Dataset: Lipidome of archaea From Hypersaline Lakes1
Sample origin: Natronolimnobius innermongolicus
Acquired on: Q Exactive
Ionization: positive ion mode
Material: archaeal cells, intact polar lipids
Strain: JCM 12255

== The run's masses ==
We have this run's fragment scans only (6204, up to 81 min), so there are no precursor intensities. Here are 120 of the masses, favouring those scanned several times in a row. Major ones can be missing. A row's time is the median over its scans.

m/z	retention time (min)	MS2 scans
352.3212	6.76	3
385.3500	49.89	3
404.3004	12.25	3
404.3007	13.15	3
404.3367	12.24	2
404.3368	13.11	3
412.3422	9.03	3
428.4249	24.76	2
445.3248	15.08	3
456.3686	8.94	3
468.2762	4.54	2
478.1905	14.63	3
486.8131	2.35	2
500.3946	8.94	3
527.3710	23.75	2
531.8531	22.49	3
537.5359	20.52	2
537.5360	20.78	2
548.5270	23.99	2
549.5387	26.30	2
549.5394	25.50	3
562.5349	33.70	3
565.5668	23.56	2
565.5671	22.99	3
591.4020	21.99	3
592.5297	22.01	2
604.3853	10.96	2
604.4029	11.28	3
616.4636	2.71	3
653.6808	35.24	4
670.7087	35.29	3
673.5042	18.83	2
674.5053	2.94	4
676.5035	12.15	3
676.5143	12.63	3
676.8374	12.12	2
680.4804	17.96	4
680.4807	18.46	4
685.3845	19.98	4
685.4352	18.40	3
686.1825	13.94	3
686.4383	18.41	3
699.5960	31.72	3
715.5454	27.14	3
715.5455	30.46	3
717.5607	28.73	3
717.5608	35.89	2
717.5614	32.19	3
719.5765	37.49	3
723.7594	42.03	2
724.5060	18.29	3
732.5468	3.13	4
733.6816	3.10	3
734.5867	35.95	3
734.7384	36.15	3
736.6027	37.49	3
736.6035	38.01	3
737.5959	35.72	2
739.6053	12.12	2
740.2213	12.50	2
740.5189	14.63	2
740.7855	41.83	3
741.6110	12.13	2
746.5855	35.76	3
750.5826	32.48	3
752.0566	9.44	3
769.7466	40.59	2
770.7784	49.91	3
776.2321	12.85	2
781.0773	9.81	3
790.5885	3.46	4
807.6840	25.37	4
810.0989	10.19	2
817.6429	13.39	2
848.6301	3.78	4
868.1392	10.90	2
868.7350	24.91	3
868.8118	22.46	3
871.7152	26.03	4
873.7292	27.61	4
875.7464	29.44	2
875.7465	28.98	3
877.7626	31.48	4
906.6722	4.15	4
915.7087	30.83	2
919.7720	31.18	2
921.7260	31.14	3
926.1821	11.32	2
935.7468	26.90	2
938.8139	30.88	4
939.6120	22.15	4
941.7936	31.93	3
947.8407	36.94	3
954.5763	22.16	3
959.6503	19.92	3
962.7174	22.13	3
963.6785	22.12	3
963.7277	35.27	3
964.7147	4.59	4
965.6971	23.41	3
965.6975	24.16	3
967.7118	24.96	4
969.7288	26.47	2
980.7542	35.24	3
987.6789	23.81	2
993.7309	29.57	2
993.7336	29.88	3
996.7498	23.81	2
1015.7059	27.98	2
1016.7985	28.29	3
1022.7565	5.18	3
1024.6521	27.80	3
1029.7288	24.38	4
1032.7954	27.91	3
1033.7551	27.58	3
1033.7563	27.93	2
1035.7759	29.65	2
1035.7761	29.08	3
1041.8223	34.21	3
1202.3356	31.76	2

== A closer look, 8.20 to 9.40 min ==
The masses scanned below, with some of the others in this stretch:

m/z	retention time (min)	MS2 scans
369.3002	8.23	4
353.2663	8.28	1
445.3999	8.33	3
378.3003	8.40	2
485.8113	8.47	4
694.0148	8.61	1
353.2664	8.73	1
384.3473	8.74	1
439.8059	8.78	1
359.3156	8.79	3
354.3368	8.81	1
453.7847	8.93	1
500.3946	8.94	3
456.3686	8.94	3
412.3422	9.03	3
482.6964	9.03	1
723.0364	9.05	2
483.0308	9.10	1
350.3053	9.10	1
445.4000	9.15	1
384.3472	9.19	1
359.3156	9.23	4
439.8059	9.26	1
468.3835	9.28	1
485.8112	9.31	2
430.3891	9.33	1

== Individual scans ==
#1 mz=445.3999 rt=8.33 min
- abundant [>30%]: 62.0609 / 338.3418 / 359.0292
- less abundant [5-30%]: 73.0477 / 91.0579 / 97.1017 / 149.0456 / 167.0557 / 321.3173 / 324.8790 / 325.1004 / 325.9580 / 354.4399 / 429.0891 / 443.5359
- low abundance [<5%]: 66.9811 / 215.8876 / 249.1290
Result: Fragments with one fitting formula: 149.0456 C5H9O5+, 97.1017 C7H13+.

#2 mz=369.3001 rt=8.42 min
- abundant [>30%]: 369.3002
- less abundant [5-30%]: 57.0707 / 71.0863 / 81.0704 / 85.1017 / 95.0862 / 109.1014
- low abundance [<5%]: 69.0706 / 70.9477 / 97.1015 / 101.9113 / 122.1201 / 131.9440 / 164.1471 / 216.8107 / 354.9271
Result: The ion is C22H41O4+. (p = 0.96).
Peak formulas, by exact mass: m/z 57.0707 C4H9+ | m/z 69.0706 C5H9+ | m/z 71.0863 C5H11+ | m/z 81.0704 C6H9+ | m/z 85.1017 C6H13+ | m/z 95.0862 C7H11+ | m/z 97.1015 C7H13+ | m/z 109.1014 C8H13+ | m/z 369.3002 precursor
Ranked candidates for C22H40O4 [M+H]+: 10% [(3S)-2-oxooxolan-3-yl] octadecanoate, CCCCCCCCCCCCCCCCCC(=O)OC1CCOC1=O | 90% other

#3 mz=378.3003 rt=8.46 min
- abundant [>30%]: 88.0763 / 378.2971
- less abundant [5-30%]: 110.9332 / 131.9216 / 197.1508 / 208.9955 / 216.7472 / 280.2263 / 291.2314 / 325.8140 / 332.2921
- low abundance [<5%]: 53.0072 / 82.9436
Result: Fragments with one fitting formula: 88.0763 C4H10NO+. Formula candidates: C23H40NO3+, score 0.23.

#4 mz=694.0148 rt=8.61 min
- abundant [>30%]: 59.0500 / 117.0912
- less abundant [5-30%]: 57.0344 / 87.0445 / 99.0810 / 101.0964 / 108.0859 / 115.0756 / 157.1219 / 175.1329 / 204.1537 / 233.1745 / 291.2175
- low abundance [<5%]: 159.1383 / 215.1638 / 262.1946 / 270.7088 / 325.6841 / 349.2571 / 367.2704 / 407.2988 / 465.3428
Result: Fragments with one fitting formula: 117.0912 C6H13O2+, 115.0756 C6H11O2+, 101.0964 C6H13O+, 99.0810 C6H11O+, 87.0445 C4H7O2+, 59.0500 C3H7O+.

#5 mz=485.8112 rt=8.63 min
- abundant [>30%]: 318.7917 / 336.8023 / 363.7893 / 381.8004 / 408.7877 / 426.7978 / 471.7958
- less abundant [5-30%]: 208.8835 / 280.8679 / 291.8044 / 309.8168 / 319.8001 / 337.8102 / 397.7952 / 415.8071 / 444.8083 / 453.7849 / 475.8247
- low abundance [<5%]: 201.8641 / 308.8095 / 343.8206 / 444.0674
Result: Likely inorganic or metal-containing ion. (p = 0.80)

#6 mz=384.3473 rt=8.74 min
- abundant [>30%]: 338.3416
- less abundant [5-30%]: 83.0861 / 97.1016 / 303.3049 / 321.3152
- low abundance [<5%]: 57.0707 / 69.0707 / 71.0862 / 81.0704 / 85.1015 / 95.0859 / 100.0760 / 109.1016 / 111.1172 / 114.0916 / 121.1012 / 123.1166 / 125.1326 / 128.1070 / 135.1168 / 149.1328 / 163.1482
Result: The ion is C23H46NO3+.

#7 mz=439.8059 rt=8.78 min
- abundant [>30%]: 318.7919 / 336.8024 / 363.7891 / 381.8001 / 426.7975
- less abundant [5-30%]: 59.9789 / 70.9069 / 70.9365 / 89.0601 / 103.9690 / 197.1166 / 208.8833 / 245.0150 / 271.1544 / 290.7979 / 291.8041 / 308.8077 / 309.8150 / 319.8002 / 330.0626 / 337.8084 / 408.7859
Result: Likely inorganic or metal-containing ion. (p = 0.80)

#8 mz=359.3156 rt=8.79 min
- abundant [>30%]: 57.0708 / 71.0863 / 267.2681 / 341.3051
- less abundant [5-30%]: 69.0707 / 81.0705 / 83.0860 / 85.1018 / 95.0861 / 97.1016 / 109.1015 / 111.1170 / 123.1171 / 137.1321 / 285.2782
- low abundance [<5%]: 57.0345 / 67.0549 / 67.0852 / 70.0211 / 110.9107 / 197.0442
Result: Probably MG 18:0, C21H42O4, as [M+H]+. (p = 0.75).
Peak formulas, by exact mass: m/z 57.0708 C4H9+ | m/z 69.0707 C5H9+ | m/z 71.0863 C5H11+ | m/z 81.0705 C6H9+ | m/z 83.0860 C6H11+ | m/z 85.1018 C6H13+ | m/z 95.0861 C7H11+ | m/z 97.1016 C7H13+ | m/z 109.1015 C8H13+ | m/z 111.1170 C8H15+ | m/z 123.1171 C9H15+

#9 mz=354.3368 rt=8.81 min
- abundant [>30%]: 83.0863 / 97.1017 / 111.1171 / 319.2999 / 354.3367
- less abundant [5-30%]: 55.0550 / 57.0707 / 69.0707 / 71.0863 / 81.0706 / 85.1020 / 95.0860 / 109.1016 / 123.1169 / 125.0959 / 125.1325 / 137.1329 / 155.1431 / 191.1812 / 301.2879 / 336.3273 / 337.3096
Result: The ion is C22H44NO2+. (p = 1.00).
Peak formulas, by exact mass: m/z 55.0550 C4H7+ | m/z 57.0707 C4H9+ | m/z 69.0707 C5H9+ | m/z 71.0863 C5H11+ | m/z 81.0706 C6H9+ | m/z 83.0863 C6H11+ | m/z 85.1020 C6H13+ | m/z 95.0860 C7H11+ | m/z 97.1017 C7H13+ | m/z 109.1016 C8H13+ | m/z 111.1171 C8H15+ | m/z 123.1169 C9H15+ | m/z 125.0959 C8H13O+ | m/z 125.1325 C9H17+ | m/z 137.1329 C10H17+ | m/z 155.1431 C10H19O+ (loss of C12H25NO) | m/z 191.1812 C14H23+ | m/z 336.3273 C22H42NO+ (loss of H2O) | m/z 354.3367 precursor

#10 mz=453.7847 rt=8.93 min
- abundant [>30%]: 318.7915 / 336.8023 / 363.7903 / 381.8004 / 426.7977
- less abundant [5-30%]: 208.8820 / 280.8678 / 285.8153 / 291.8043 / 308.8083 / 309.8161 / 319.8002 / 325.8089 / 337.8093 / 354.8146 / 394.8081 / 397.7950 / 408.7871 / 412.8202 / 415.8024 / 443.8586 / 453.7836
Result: Likely inorganic or metal-containing ion. (p = 0.80)

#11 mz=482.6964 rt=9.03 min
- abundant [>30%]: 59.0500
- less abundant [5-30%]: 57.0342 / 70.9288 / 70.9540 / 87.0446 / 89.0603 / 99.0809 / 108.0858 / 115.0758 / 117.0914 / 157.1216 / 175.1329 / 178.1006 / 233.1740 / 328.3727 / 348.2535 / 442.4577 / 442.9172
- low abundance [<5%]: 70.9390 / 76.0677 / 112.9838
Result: Fragments with one fitting formula: 117.0914 C6H13O2+, 115.0758 C6H11O2+, 99.0809 C6H11O+, 89.0603 C4H9O2+, 87.0446 C4H7O2+, 57.0342 C3H5O+.

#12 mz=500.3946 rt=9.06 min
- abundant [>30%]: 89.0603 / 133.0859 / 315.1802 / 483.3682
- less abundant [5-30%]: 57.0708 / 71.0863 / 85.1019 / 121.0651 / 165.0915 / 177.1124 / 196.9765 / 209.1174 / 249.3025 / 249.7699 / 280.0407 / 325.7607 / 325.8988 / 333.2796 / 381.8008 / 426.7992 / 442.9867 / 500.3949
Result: Likely formula C28H50O6 ([M+NH4]+, ion C28H54NO6+).

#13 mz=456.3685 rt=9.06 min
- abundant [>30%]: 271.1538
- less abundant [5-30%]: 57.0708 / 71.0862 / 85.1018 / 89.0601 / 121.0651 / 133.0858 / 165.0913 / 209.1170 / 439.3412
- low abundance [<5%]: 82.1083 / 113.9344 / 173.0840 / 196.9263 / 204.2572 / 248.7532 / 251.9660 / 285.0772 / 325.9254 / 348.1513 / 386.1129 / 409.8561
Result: Best ion formula, uncertain: C26H50NO5+. This ion alone may not settle the call.

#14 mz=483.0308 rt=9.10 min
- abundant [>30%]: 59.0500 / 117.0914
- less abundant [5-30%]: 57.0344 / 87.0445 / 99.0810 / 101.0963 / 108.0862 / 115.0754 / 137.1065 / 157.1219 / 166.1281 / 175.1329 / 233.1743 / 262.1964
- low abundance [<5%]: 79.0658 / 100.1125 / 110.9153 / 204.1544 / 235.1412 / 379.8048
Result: Fragments with one fitting formula: 117.0914 C6H13O2+, 101.0963 C6H13O+, 99.0810 C6H11O+, 87.0445 C4H7O2+.

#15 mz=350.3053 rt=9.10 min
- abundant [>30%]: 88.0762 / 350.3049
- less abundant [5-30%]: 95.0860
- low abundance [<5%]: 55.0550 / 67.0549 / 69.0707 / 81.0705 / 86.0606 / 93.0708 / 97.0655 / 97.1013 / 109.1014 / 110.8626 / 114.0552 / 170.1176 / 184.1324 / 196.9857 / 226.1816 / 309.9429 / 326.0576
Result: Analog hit: NAE 18:2 | [M+H]+ | delta +26.0157 | +C2H2. (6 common, 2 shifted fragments) That gives C22H39NO2 ([M+H]+). Treat the relationship as a lead only.
Peak formulas, by exact mass: m/z 55.0550 C4H7+ | m/z 67.0549 C5H7+ | m/z 69.0707 C5H9+ | m/z 81.0705 C6H9+ | m/z 88.0762 C4H10NO+ | m/z 93.0708 C7H9+ | m/z 95.0860 C7H11+ | m/z 97.0655 C6H9O+ | m/z 97.1013 C7H13+ | m/z 109.1014 C8H13+ | m/z 350.3049 precursor

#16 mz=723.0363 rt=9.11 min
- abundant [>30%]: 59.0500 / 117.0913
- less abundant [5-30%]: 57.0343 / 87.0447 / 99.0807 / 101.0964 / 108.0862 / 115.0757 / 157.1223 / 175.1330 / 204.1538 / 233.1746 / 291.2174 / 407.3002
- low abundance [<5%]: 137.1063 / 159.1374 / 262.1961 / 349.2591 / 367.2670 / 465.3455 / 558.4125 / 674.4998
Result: Fragments with one fitting formula: 117.0913 C6H13O2+, 115.0757 C6H11O2+, 101.0964 C6H13O+, 99.0807 C6H11O+, 87.0447 C4H7O2+.

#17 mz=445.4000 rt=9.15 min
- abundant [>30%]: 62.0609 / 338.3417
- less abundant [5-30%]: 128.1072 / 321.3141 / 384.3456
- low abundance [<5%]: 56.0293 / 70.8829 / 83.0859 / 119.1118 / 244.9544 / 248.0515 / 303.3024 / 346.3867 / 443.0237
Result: Fragments with one fitting formula: 128.1072 C7H14NO+, 62.0609 C2H8NO+.

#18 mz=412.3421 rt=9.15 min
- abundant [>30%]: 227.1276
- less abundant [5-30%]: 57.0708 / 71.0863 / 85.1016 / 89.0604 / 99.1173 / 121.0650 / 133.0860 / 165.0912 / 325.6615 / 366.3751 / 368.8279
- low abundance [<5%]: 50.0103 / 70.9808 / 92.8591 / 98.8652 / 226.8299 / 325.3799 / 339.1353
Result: Likely formula C24H42O4 ([M+NH4]+, ion C24H46NO4+). A better scan would help confirm this. (p = 0.87).
Peak formulas, by exact mass: m/z 57.0708 C4H9+ | m/z 71.0863 C5H11+ | m/z 85.1016 C6H13+ | m/z 99.1173 C7H15+ | m/z 121.0650 C8H9O+ | m/z 165.0912 C10H13O2+
Ranked candidates for C24H42O4 [M+NH4]+: 11% 2-[2-(2-dodecoxyethoxy)ethoxy]ethoxybenzene, CCCCCCCCCCCCOCCOCCOCCOc1ccccc1 | 3% 2-[2-[2-(4-dodecylphenoxy)ethoxy]ethoxy]ethanol, CCCCCCCCCCCCc1ccc(OCCOCCOCCO)cc1 | 86% other

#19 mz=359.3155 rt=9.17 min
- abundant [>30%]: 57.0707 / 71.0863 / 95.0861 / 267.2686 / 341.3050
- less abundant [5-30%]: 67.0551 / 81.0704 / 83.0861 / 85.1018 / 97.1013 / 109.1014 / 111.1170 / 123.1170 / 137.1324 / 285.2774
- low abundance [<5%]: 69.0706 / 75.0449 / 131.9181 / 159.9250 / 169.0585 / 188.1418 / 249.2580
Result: Probably MG 18:0, C21H42O4, as [M+H]+. (p = 0.75).
Peak formulas, by exact mass: m/z 57.0707 C4H9+ | m/z 67.0551 C5H7+ | m/z 71.0863 C5H11+ | m/z 75.0449 C3H7O2+ | m/z 81.0704 C6H9+ | m/z 83.0861 C6H11+ | m/z 85.1018 C6H13+ | m/z 95.0861 C7H11+ | m/z 97.1013 C7H13+ | m/z 109.1014 C8H13+ | m/z 111.1170 C8H15+ | m/z 123.1170 C9H15+ | m/z 137.1324 C10H17+ | m/z 249.2580 C18H33+ | m/z 267.2686 C18H35O+ (loss of C3H8O3)

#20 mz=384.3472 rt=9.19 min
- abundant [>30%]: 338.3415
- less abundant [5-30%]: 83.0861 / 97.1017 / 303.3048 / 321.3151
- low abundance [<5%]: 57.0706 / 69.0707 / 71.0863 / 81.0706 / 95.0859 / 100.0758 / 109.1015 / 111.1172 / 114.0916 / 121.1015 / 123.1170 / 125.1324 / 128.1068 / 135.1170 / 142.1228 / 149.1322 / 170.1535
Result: The ion is C23H46NO3+.

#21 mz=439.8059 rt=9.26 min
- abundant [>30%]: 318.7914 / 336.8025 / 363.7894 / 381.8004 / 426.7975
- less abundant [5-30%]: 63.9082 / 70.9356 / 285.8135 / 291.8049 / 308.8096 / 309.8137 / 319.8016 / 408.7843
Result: Likely inorganic or metal-containing ion. (p = 0.80)

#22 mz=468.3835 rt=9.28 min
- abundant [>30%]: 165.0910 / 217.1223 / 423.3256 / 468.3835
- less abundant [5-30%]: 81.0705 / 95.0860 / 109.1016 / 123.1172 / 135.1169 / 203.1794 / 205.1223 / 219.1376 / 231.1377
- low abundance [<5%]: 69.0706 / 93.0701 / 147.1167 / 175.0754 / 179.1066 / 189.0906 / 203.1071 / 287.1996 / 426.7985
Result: Fragments with one fitting formula: 123.1172 C9H15+, 109.1016 C8H13+, 95.0860 C7H11+, 81.0705 C6H9+.

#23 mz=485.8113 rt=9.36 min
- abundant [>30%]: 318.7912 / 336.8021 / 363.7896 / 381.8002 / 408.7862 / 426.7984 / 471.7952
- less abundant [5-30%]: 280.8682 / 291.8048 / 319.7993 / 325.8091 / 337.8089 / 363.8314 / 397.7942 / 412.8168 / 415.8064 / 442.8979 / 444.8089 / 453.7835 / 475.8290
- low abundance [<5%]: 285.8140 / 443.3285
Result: Likely inorganic or metal-containing ion. (p = 0.80)

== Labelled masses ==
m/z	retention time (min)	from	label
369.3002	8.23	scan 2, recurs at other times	C22H41O4+ (perhaps background, or a peak's tail)
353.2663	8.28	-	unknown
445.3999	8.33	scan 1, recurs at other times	unknown (perhaps background, or a peak's tail)
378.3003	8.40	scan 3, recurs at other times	unknown (perhaps background, or a peak's tail)
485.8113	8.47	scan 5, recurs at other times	probably an inorganic or metal-containing ion (perhaps background, or a peak's tail)
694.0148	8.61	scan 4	unknown
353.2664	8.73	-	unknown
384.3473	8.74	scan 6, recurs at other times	probably C23H46NO3+ (perhaps background, or a peak's tail)
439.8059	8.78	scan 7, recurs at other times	probably an inorganic or metal-containing ion (perhaps background, or a peak's tail)
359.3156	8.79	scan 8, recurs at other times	likely MG 18:0, C21H42O4 [M+H]+ (perhaps background, or a peak's tail)
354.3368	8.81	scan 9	C22H44NO2+
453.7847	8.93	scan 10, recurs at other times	probably an inorganic or metal-containing ion (perhaps background, or a peak's tail)
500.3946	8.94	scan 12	probably C28H50O6 [M+NH4]+
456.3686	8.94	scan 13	tentatively C26H50NO5+
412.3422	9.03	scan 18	probably C24H42O4 [M+NH4]+
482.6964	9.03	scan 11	unknown
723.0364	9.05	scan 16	unknown
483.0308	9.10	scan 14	unknown
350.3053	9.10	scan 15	probably C22H39NO2 [M+H]+
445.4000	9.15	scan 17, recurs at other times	unknown (perhaps background, or a peak's tail)
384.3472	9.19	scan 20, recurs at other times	probably C23H46NO3+ (perhaps background, or a peak's tail)
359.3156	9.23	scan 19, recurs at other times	likely MG 18:0, C21H42O4 [M+H]+ (perhaps background, or a peak's tail)
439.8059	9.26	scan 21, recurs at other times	probably an inorganic or metal-containing ion (perhaps background, or a peak's tail)
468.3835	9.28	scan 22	unknown
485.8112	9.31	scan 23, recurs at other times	probably an inorganic or metal-containing ion (perhaps background, or a peak's tail)
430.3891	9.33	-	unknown